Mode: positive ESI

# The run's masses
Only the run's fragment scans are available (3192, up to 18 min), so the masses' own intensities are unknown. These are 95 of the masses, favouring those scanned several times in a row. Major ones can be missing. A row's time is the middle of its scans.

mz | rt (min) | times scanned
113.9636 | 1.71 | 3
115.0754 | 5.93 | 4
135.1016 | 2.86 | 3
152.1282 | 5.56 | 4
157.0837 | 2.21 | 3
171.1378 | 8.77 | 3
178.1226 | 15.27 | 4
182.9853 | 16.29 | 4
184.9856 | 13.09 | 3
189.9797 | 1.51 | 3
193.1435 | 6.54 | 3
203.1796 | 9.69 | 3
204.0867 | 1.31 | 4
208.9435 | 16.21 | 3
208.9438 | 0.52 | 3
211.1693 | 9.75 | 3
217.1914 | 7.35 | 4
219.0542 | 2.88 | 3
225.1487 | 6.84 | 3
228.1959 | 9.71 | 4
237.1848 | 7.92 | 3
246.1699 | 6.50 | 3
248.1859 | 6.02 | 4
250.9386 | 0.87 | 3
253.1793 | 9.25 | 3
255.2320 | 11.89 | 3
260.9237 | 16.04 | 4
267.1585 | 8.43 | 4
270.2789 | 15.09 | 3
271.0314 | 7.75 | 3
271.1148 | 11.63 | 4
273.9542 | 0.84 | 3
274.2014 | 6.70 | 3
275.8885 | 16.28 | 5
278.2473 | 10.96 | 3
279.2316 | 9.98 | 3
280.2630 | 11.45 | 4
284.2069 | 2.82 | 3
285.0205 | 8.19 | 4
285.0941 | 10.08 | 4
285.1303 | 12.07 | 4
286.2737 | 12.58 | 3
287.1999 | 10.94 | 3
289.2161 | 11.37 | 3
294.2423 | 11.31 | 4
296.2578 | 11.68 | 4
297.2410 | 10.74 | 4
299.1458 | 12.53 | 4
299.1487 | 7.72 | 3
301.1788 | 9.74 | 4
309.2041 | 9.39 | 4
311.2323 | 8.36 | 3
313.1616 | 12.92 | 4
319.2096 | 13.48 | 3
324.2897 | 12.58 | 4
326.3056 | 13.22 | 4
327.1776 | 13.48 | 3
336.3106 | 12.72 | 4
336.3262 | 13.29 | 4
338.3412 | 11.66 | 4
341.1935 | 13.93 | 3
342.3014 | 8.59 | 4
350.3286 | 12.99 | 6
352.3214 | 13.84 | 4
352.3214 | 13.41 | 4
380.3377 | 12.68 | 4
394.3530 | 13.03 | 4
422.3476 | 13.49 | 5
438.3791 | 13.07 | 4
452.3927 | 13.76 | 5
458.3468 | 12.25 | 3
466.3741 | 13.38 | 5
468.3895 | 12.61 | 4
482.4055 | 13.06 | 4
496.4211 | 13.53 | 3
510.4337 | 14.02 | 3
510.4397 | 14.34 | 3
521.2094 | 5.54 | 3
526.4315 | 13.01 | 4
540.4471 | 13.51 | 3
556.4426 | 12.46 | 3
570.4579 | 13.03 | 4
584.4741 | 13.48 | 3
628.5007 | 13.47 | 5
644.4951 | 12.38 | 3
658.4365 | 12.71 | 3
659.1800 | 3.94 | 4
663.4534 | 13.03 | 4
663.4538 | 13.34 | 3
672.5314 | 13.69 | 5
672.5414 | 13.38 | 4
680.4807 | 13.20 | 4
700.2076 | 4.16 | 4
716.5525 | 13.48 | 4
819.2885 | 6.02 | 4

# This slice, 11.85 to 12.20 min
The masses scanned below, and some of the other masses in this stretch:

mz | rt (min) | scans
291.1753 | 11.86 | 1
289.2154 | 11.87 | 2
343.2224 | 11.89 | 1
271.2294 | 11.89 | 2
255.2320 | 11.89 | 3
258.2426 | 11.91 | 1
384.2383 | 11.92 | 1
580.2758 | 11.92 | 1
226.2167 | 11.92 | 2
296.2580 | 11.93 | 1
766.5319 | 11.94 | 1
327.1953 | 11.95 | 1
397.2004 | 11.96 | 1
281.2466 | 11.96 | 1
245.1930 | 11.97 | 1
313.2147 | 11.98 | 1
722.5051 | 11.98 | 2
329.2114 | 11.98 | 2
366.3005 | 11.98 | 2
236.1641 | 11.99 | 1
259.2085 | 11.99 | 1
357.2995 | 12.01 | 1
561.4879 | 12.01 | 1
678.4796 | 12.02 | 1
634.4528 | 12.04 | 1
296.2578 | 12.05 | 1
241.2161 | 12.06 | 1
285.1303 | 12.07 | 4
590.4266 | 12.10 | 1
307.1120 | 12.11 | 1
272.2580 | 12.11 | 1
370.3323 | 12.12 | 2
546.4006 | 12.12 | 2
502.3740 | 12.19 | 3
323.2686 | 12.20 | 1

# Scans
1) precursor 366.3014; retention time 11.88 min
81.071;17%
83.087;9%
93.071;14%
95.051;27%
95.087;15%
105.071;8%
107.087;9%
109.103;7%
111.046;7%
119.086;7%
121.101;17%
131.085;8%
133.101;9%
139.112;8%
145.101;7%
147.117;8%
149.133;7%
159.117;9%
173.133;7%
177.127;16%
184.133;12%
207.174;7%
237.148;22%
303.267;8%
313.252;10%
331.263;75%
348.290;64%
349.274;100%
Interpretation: Composition C22H40NO3+; not identified further.
Annotated peaks: 119.086: C9H11+ | 121.101: C9H13+ | 131.085: C10H11+ | 133.101: C10H13+ | 139.112: C9H15O+ | 145.101: C11H13+ | 147.117: C11H15+ | 149.133: C11H17+ | 159.117: C12H15+ | 173.133: C13H17+ | 177.127: C12H17O+ (C10H23NO2 lost) | 184.133: C10H18NO2+ (C12H22O lost) | 207.174: C14H23O+ (C8H17NO2 lost) | 237.148: C14H21O3+ (C8H19N lost) | 303.267: C21H35O+ (CH5NO2 lost) | 313.252: C22H33O+ (2 H2O + NH3 lost) | 331.263: C22H35O2+ (H2O + NH3 lost) | 348.290: C22H38NO2+ (H2O lost) | 349.274: C22H37O3+ (NH3 lost)

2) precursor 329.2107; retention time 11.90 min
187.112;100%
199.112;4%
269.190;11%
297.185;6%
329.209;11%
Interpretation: Composition C21H29O3+; not identified further. Likely class: Prenol lipids.
Annotated peaks: 187.112: C13H15O+ (C8H14O2 lost) | 199.112: C14H15O+ (C7H14O2 lost) | 269.190: C19H25O+ (C2H4O2 lost) | 297.185: C20H25O2+ (CH4O lost) | 329.209: C21H29O3+ (precursor)

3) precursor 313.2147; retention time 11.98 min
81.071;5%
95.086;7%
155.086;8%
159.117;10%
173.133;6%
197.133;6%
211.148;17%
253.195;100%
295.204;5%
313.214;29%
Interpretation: Composition C21H29O2+; not identified further.
Annotated peaks: 95.086: C7H11+ | 155.086: C12H11+ (C9H18O2 lost) | 159.117: C12H15+ (C9H14O2 lost) | 173.133: C13H17+ (C8H12O2 lost) | 197.133: C15H17+ (C6H12O2 lost) | 211.148: C16H19+ (C5H10O2 lost) | 253.195: C19H25+ (C2H4O2 lost) | 295.204: C21H27O+ (H2O lost) | 313.214: C21H29O2+ (precursor)

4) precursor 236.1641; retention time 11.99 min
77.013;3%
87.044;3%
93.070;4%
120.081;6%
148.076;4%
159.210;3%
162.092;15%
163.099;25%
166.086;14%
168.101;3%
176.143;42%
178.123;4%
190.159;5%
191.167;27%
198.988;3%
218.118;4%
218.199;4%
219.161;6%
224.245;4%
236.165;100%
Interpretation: C14H22NO2+; most likely C14H21NO2 as [M+H]+. No structure assigned.
Annotated peaks: 87.044: C4H7O2+ (C10H15N lost) | 93.070: C7H9+ (C7H13NO2 lost) | 120.081: C8H10N+ (C6H12O2 lost) | 148.076: C9H10NO+ (C5H12O lost) | 162.092: C10H12NO+ (C4H10O lost) | 163.099: C10H13NO+• | 166.086: C9H12NO2+ (C5H10 lost) | 168.101: C9H14NO2+ (C5H8 lost) | 176.143: C12H18N+ (C2H4O2 lost) | 178.123: C11H16NO+ (C3H6O lost) | 190.159: C13H20N+ (CH2O2 lost) | 191.167: C13H21N+• | 219.161: C14H21NO+• | 236.165: C14H22NO2+ (precursor)

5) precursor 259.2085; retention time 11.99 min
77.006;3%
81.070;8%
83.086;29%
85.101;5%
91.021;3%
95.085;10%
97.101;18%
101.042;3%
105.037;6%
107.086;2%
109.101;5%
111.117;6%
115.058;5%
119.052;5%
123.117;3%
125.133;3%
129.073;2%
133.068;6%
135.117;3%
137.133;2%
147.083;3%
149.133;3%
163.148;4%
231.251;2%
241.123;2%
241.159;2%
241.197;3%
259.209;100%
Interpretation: C15H31OS+; most likely C15H30OS as [M+H]+. No structure assigned.
Annotated peaks: 77.006: C2H5OS+ (C13H26 lost) | 81.070: C6H9+ | 83.086: C6H11+ (C9H20OS lost) | 85.101: C6H13+ (C9H18OS lost) | 91.021: C3H7OS+ (C12H24 lost) | 95.085: C7H11+ | 97.101: C7H13+ (C8H18OS lost) | 101.042: C5H9S+ (C10H22O lost) | 105.037: C4H9OS+ (C11H22 lost) | 107.086: C8H11+ | 109.101: C8H13+ | 111.117: C8H15+ (C7H16OS lost) | 115.058: C6H11S+ (C9H20O lost) | 119.052: C5H11OS+ (C10H20 lost) | 123.117: C9H15+ | 125.133: C9H17+ (C6H14OS lost) | 129.073: C7H13S+ (C8H18O lost) | 133.068: C6H13OS+ (C9H18 lost) | 135.117: C10H15+ | 137.133: C10H17+ | 147.083: C7H15OS+ (C8H16 lost) | 163.148: C12H19+ | 241.197: C15H29S+ (H2O lost) | 259.209: C15H31OS+ (precursor)

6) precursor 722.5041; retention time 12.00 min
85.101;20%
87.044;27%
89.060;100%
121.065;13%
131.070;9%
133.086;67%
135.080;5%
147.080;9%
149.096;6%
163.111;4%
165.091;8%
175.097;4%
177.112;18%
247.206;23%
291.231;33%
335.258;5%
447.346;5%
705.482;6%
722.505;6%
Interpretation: [M+NH4]+ of C37H68O12; a weak lead is CCCCCCCCCc1ccc(OCCOCCOCCOCCOCCOCCOCCOCCOCCOCCOCCO)cc1 or something close to it. Likely class: Phenol ethers.
Structure candidates for C37H68O12 [M+NH4]+, most likely first: CCCCCCCCCc1ccc(OCCOCCOCCOCCOCCOCCOCCOCCOCCOCCOCCO)cc1, p=0.37 | CCCCCCC(C)(C)c1ccc(OCCOCCOCCOCCOCCOCCOCCOCCOCCOCCOCCO)cc1, p=0.11 | CCC(C)CCC(CC)c1ccc(OCCOCCOCCOCCOCCOCCOCCOCCOCCOCCOCCO)cc1, p=0.06 | other, p=0.46
Annotated peaks: 85.101: C6H13+ | 87.044: C4H7O2+ | 89.060: C4H9O2+ | 121.065: C8H9O+ | 131.070: C6H11O3+ | 133.086: C6H13O3+ | 135.080: C9H11O+ | 147.080: C10H11O+ | 149.096: C10H13O+ | 163.111: C11H15O+ | 165.091: C10H13O2+ | 175.097: C8H15O4+ | 177.112: C8H17O4+ | 247.206: C17H27O+ | 291.231: C19H31O2+ | 335.258: C21H35O3+ | 705.482: C37H69O12+ (NH3 lost) | 722.505: C37H72NO12+ (precursor)

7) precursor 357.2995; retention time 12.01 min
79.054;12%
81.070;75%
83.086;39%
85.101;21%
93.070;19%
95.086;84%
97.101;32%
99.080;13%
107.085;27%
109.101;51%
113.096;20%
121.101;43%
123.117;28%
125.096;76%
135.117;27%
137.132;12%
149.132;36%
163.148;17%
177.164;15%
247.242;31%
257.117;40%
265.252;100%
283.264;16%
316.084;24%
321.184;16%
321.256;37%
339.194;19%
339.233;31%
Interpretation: C21H41O4+; most likely C21H40O4 as [M+H]+. No structure assigned. Likely class: Glycerolipids.
Annotated peaks: 79.054: C6H7+ | 81.070: C6H9+ | 83.086: C6H11+ | 85.101: C6H13+ | 93.070: C7H9+ | 95.086: C7H11+ | 97.101: C7H13+ | 99.080: C6H11O+ | 107.085: C8H11+ | 109.101: C8H13+ | 113.096: C7H13O+ | 121.101: C9H13+ | 123.117: C9H15+ | 125.096: C8H13O+ | 135.117: C10H15+ | 137.132: C10H17+ | 149.132: C11H17+ | 163.148: C12H19+ | 177.164: C13H21+ | 247.242: C18H31+ | 265.252: C18H33O+ (C3H8O3 lost) | 283.264: C18H35O2+ (C3H6O2 lost)

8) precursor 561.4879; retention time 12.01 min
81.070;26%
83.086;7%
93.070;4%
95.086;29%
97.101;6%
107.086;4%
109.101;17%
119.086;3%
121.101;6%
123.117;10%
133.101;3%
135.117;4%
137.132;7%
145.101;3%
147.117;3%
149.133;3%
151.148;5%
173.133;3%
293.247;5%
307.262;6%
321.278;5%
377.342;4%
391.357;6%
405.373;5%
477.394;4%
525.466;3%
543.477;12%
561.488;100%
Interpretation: Composition C36H65O4+; not identified further. Likely class: Fatty Acyls.
Annotated peaks: 81.070: C6H9+ | 83.086: C6H11+ | 93.070: C7H9+ | 95.086: C7H11+ | 97.101: C7H13+ | 107.086: C8H11+ | 109.101: C8H13+ | 119.086: C9H11+ | 121.101: C9H13+ | 123.117: C9H15+ | 133.101: C10H13+ | 135.117: C10H15+ | 137.132: C10H17+ | 145.101: C11H13+ | 147.117: C11H15+ | 149.133: C11H17+ | 151.148: C11H19+ | 173.133: C13H17+ | 293.247: C19H33O2+ | 307.262: C20H35O2+ | 321.278: C21H37O2+ | 377.342: C25H45O2+ (C11H20O2 lost) | 391.357: C26H47O2+ (C10H18O2 lost) | 405.373: C27H49O2+ (C9H16O2 lost) | 477.394: C30H53O4+ (C6H12 lost) | 525.466: C36H61O2+ (2 H2O lost) | 543.477: C36H63O3+ (H2O lost) | 561.488: C36H65O4+ (precursor)

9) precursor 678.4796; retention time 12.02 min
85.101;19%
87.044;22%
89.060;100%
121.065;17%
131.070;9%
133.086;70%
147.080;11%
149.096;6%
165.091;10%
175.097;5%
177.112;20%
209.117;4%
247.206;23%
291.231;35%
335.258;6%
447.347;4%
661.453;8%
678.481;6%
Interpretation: [M+NH4]+ of C35H64O11; a weak lead is CCCCCCCCCc1ccc(OCCOCCOCCOCCOCCOCCOCCOCCOCCOCCO)cc1 or something close to it. Likely class: Phenol ethers.
Structure candidates for C35H64O11 [M+NH4]+, most likely first: CCCCCCCCCc1ccc(OCCOCCOCCOCCOCCOCCOCCOCCOCCOCCO)cc1, p=0.18 | CCCCCCC(C)(C)c1ccc(OCCOCCOCCOCCOCCOCCOCCOCCOCCOCCO)cc1, p=0.14 | CC(C)CC(C)CC(C)c1ccc(OCCOCCOCCOCCOCCOCCOCCOCCOCCOCCO)cc1, p=0.06 | other, p=0.62
Annotated peaks: 85.101: C6H13+ | 87.044: C4H7O2+ | 89.060: C4H9O2+ | 121.065: C8H9O+ | 131.070: C6H11O3+ | 133.086: C6H13O3+ | 147.080: C10H11O+ | 149.096: C10H13O+ | 165.091: C10H13O2+ | 175.097: C8H15O4+ | 177.112: C8H17O4+ | 209.117: C12H17O3+ | 247.206: C17H27O+ | 291.231: C19H31O2+ | 335.258: C21H35O3+ | 661.453: C35H65O11+ (NH3 lost) | 678.481: C35H68NO11+ (precursor)

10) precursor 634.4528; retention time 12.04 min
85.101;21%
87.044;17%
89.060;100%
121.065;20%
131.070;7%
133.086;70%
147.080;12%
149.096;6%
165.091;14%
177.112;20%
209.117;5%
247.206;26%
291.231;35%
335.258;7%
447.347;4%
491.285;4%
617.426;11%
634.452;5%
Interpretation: Level 2: Nonoxynol-9 | C33H60O10 | [M+NH4]+ | CCCCCCCCCc1ccc(OCCOCCOCCOCCOCCOCCOCCOCCOCCO)cc1. Belongs to Benzenoids / Phenol ethers.
Annotated peaks: 85.101: C6H13+ | 87.044: C4H7O2+ | 89.060: C4H9O2+ | 121.065: C8H9O+ | 131.070: C6H11O3+ | 133.086: C6H13O3+ | 147.080: C10H11O+ | 149.096: C10H13O+ | 165.091: C10H13O2+ | 177.112: C8H17O4+ | 209.117: C12H17O3+ | 247.206: C17H27O+ | 291.231: C19H31O2+ | 335.258: C21H35O3+ | 491.285: C24H43O10+ (C9H21N lost) | 617.426: C33H61O10+ (NH3 lost) | 634.452: C33H64NO10+ (precursor)

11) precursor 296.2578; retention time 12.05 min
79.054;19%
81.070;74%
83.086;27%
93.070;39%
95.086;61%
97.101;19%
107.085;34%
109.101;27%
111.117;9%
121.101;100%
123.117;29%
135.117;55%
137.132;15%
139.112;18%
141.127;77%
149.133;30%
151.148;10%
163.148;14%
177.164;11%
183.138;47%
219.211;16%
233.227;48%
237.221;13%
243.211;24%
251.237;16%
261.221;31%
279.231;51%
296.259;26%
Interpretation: Composition C18H34NO2+; not identified further.
Annotated peaks: 79.054: C6H7+ | 81.070: C6H9+ | 83.086: C6H11+ | 93.070: C7H9+ | 95.086: C7H11+ | 97.101: C7H13+ (C11H21NO2 lost) | 107.085: C8H11+ (C10H23NO2 lost) | 109.101: C8H13+ (C10H21NO2 lost) | 111.117: C8H15+ (C10H19NO2 lost) | 121.101: C9H13+ (C9H21NO2 lost) | 123.117: C9H15+ (C9H19NO2 lost) | 135.117: C10H15+ (C8H19NO2 lost) | 137.132: C10H17+ (C8H17NO2 lost) | 139.112: C9H15O+ (C9H19NO lost) | 141.127: C9H17O+ (C9H17NO lost) | 149.133: C11H17+ (C7H17NO2 lost) | 151.148: C11H19+ (C7H15NO2 lost) | 163.148: C12H19+ (C6H15NO2 lost) | 177.164: C13H21+ (C5H13NO2 lost) | 183.138: C11H19O2+ (C7H15N lost) | 219.211: C16H27+ (C2H7NO2 lost) | 233.227: C17H29+ (CH5NO2 lost) | 237.221: C16H29O+ (C2H5NO lost) | 243.211: C18H27+ (2 H2O + NH3 lost) | 251.237: C17H31O+ (CH3NO lost) | 261.221: C18H29O+ (H2O + NH3 lost) | 279.231: C18H31O2+ (NH3 lost) | 296.259: C18H34NO2+ (precursor)

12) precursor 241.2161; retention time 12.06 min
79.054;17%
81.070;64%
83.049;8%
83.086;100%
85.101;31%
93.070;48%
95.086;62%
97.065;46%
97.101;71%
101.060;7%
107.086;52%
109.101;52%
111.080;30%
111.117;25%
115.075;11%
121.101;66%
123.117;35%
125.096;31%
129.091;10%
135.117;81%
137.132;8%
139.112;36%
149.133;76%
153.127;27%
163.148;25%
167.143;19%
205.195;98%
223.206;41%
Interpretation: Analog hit: Lactobacillic acid | CCCCCCC1CC1CCCCCCCCCC(=O)O | [M+H]+ | delta -56.0626 | -C4H8. Formula C15H28O2, [M+H]+.
Annotated peaks: 79.054: C6H7+ | 81.070: C6H9+ (C9H20O2 lost) | 83.049: C5H7O+ (C10H22O lost) | 83.086: C6H11+ (C9H18O2 lost) | 85.101: C6H13+ (C9H16O2 lost) | 93.070: C7H9+ | 95.086: C7H11+ (C8H18O2 lost) | 97.065: C6H9O+ (C9H20O lost) | 97.101: C7H13+ (C8H16O2 lost) | 107.086: C8H11+ | 109.101: C8H13+ (C7H16O2 lost) | 111.080: C7H11O+ (C8H18O lost) | 111.117: C8H15+ (C7H14O2 lost) | 115.075: C6H11O2+ (C9H18 lost) | 121.101: C9H13+ | 123.117: C9H15+ (C6H14O2 lost) | 125.096: C8H13O+ (C7H16O lost) | 129.091: C7H13O2+ (C8H16 lost) | 137.132: C10H17+ (C5H12O2 lost) | 139.112: C9H15O+ (C6H14O lost) | 153.127: C10H17O+ (C5H12O lost) | 163.148: C12H19+ | 167.143: C11H19O+ (C4H10O lost) | 205.195: C15H25+ (2 H2O lost) | 223.206: C15H27O+ (H2O lost)

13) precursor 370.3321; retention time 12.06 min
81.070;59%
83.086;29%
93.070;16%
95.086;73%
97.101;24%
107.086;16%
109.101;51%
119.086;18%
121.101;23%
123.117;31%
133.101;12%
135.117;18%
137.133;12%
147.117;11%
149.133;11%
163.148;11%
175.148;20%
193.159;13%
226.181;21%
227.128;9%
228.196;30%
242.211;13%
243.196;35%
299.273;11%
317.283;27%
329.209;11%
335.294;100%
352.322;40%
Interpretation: C22H44NO3+; most likely C22H43NO3 as [M+H]+. No structure assigned.
Annotated peaks: 81.070: C6H9+ | 83.086: C6H11+ | 93.070: C7H9+ | 95.086: C7H11+ | 97.101: C7H13+ | 107.086: C8H11+ | 109.101: C8H13+ | 119.086: C9H11+ | 121.101: C9H13+ | 123.117: C9H15+ | 133.101: C10H13+ | 135.117: C10H15+ | 137.133: C10H17+ | 147.117: C11H15+ | 149.133: C11H17+ | 163.148: C12H19+ | 175.148: C13H19+ | 193.159: C13H21O+ | 226.181: C13H24NO2+ (C9H20O lost) | 228.196: C13H26NO2+ (C9H18O lost) | 242.211: C14H28NO2+ (C8H16O lost) | 243.196: C14H27O3+ (C8H17N lost) | 299.273: C22H35+ | 317.283: C22H37O+ (2 H2O + NH3 lost) | 335.294: C22H39O2+ (H2O + NH3 lost) | 352.322: C22H42NO2+ (H2O lost)

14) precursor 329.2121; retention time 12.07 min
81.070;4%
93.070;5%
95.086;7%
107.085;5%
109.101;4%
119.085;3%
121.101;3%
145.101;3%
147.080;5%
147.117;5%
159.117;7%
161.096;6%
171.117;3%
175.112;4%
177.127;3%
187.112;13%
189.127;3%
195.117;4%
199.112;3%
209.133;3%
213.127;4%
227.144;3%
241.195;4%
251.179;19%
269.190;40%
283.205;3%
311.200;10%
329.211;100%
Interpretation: Composition C21H29O3+; not identified further.
Annotated peaks: 81.070: C6H9+ | 93.070: C7H9+ | 95.086: C7H11+ | 107.085: C8H11+ | 109.101: C8H13+ | 119.085: C9H11+ | 121.101: C9H13+ | 145.101: C11H13+ (C10H16O3 lost) | 147.080: C10H11O+ (C11H18O2 lost) | 147.117: C11H15+ (C10H14O3 lost) | 159.117: C12H15+ (C9H14O3 lost) | 161.096: C11H13O+ (C10H16O2 lost) | 171.117: C13H15+ (C8H14O3 lost) | 175.112: C12H15O+ (C9H14O2 lost) | 177.127: C12H17O+ (C9H12O2 lost) | 187.112: C13H15O+ (C8H14O2 lost) | 189.127: C13H17O+ (C8H12O2 lost) | 195.117: C15H15+ (C6H14O3 lost) | 199.112: C14H15O+ (C7H14O2 lost) | 209.133: C16H17+ (C5H12O3 lost) | 213.127: C15H17O+ (C6H12O2 lost) | 227.144: C16H19O+ (C5H10O2 lost) | 241.195: C18H25+ (C3H4O3 lost) | 251.179: C19H23+ (C2H6O3 lost) | 269.190: C19H25O+ (C2H4O2 lost) | 283.205: C20H27O+ (CH2O2 lost) | 311.200: C21H27O2+ (H2O lost) | 329.211: C21H29O3+ (precursor)

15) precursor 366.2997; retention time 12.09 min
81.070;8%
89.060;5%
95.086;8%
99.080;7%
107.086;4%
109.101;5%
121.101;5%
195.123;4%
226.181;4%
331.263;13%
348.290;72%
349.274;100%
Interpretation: Composition C22H40NO3+; not identified further.
Annotated peaks: 81.070: C6H9+ | 95.086: C7H11+ | 99.080: C6H11O+ | 107.086: C8H11+ | 109.101: C8H13+ | 121.101: C9H13+ | 226.181: C13H24NO2+ (C9H16O lost) | 331.263: C22H35O2+ (H2O + NH3 lost) | 348.290: C22H38NO2+ (H2O lost) | 349.274: C22H37O3+ (NH3 lost)

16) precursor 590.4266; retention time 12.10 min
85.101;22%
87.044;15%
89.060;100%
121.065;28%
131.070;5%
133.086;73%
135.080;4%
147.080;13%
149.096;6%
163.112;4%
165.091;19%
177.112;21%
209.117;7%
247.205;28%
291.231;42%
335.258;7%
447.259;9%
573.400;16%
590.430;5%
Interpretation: [M+NH4]+ of C31H56O9; a weak lead is CCCCCCCCCc1ccc(OCCOCCOCCOCCOCCOCCOCCOCCO)cc1 or something close to it. Likely class: Phenol ethers.
Structure candidates for C31H56O9 [M+NH4]+, most likely first: CCCCCCCCCc1ccc(OCCOCCOCCOCCOCCOCCOCCOCCO)cc1, p=0.30 | CCCCCCC(C)(C)c1ccc(OCCOCCOCCOCCOCCOCCOCCOCCO)cc1, p=0.20 | other, p=0.50
Annotated peaks: 85.101: C6H13+ | 87.044: C4H7O2+ | 121.065: C8H9O+ | 131.070: C6H11O3+ | 135.080: C9H11O+ | 147.080: C10H11O+ | 149.096: C10H13O+ | 163.112: C11H15O+ | 165.091: C10H13O2+ | 209.117: C12H17O3+ | 247.205: C17H27O+ | 291.231: C19H31O2+ | 447.259: C22H39O9+ (C9H21N lost) | 573.400: C31H57O9+ (NH3 lost) | 590.430: C31H60NO9+ (precursor)

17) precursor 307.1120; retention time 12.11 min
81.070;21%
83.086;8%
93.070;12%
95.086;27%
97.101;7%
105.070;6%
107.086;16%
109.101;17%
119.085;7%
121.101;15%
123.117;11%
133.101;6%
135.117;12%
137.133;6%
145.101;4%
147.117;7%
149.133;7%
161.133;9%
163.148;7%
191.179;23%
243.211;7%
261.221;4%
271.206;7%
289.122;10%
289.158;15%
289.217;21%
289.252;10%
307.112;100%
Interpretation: C18H20NaOS+; most likely C18H20OS as [M+Na]+. No structure assigned. Another ion of the same compound would help confirm this.
Annotated peaks: 81.070: C6H9+ | 83.086: C6H11+ | 93.070: C7H9+ | 95.086: C7H11+ | 97.101: C7H13+ | 105.070: C8H9+ | 107.086: C8H11+ | 109.101: C8H13+ (C10H7NaOS lost) | 119.085: C9H11+ (C9H9NaOS lost) | 121.101: C9H13+ (C9H7NaOS lost) | 123.117: C9H15+ (C9H5NaOS lost) | 133.101: C10H13+ (C8H7NaOS lost) | 135.117: C10H15+ (C8H5NaOS lost) | 137.133: C10H17+ (C8H3NaOS lost) | 145.101: C11H13+ (C7H7NaOS lost) | 147.117: C11H15+ (C7H5NaOS lost) | 149.133: C11H17+ (C7H3NaOS lost) | 161.133: C12H17+ (C6H3NaOS lost) | 307.112: C18H20NaOS+ (precursor)

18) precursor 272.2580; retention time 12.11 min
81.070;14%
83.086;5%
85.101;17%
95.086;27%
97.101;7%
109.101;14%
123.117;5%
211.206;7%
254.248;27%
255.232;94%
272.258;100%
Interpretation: Formula C16H33NO2, ion [M+H]+. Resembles Myristoyl Ethanolamide (CCCCCCCCCCCCCC(=O)NCCO) but not peak for peak; possibly an isomer. Chain isomers are possible. Compound class: Organic nitrogen compounds > Organonitrogen compounds.
Annotated peaks: 81.070: C6H9+ | 83.086: C6H11+ (C10H23NO2 lost) | 85.101: C6H13+ (C10H21NO2 lost) | 95.086: C7H11+ | 97.101: C7H13+ (C9H21NO2 lost) | 109.101: C8H13+ | 123.117: C9H15+ | 211.206: C14H27O+ (C2H7NO lost) | 254.248: C16H32NO+ (H2O lost) | 255.232: C16H31O2+ (NH3 lost) | 272.258: C16H34NO2+ (precursor)

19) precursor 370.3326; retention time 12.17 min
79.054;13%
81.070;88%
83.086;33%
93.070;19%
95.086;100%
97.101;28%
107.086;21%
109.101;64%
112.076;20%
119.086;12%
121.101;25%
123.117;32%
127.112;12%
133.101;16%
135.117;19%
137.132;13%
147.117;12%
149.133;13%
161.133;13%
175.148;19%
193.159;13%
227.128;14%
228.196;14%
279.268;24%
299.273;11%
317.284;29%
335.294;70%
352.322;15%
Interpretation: Composition C22H44NO3+; not identified further.
Annotated peaks: 79.054: C6H7+ | 81.070: C6H9+ | 83.086: C6H11+ | 93.070: C7H9+ | 95.086: C7H11+ | 97.101: C7H13+ | 107.086: C8H11+ | 109.101: C8H13+ | 112.076: C6H10NO+ | 119.086: C9H11+ | 121.101: C9H13+ | 123.117: C9H15+ | 127.112: C8H15O+ | 133.101: C10H13+ | 135.117: C10H15+ | 137.132: C10H17+ | 147.117: C11H15+ | 149.133: C11H17+ | 161.133: C12H17+ | 175.148: C13H19+ | 193.159: C13H21O+ | 228.196: C13H26NO2+ (C9H18O lost) | 279.268: C19H35O+ (C3H9NO2 lost) | 299.273: C22H35+ | 317.284: C22H37O+ (2 H2O + NH3 lost) | 335.294: C22H39O2+ (H2O + NH3 lost) | 352.322: C22H42NO2+ (H2O lost)

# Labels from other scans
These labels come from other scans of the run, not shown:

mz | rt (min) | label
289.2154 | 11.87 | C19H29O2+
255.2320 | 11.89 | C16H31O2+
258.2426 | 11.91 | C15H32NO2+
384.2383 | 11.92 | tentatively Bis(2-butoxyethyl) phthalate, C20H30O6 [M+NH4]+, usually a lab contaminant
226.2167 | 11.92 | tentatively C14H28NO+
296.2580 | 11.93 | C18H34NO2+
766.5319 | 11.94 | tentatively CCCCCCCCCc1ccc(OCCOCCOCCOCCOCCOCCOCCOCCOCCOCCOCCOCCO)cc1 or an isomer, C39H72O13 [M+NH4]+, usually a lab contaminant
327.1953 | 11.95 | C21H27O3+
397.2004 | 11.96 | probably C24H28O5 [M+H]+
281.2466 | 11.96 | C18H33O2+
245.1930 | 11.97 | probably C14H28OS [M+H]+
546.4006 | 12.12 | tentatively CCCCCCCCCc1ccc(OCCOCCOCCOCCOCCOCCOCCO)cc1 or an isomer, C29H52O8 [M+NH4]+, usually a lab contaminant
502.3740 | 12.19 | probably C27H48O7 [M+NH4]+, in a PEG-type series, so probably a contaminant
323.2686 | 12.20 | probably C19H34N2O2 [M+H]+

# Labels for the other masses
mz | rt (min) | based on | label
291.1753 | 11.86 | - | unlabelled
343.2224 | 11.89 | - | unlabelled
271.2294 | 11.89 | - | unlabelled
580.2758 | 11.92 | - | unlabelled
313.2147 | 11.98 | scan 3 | C21H29O2+
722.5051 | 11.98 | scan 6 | tentatively CCCCCCCCCc1ccc(OCCOCCOCCOCCOCCOCCOCCOCCOCCOCCOCCO)cc1 or an isomer, C37H68O12 [M+NH4]+, usually a lab contaminant
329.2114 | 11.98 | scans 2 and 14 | C21H29O3+
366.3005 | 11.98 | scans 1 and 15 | C22H40NO3+
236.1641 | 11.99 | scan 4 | probably C14H21NO2 [M+H]+
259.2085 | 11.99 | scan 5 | probably C15H30OS [M+H]+
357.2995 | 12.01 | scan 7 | probably C21H40O4 [M+H]+
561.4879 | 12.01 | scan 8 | C36H65O4+
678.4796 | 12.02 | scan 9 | tentatively CCCCCCCCCc1ccc(OCCOCCOCCOCCOCCOCCOCCOCCOCCOCCO)cc1 or an isomer, C35H64O11 [M+NH4]+, usually a lab contaminant
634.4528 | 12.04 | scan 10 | putatively Nonoxynol-9, C33H60O10 [M+NH4]+, usually a lab contaminant
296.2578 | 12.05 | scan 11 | C18H34NO2+
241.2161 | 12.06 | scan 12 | probably C15H28O2 [M+H]+
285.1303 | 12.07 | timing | probably [M+H]+ of the molecule that gives 307.1120 (C18H20OS)
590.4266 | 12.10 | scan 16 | tentatively CCCCCCCCCc1ccc(OCCOCCOCCOCCOCCOCCOCCOCCO)cc1 or an isomer, C31H56O9 [M+NH4]+, usually a lab contaminant
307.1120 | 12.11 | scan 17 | probably C18H20OS [M+Na]+
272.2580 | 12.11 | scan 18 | tentatively Myristoyl Ethanolamide or an isomer, C16H33NO2 [M+H]+
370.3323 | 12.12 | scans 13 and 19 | probably C22H43NO3 [M+H]+

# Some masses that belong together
- At 12.11 min, 2 masses probably come from one molecule, C18H20OS: 307.1120 [M+Na]+ and 285.1303 [M+H]+.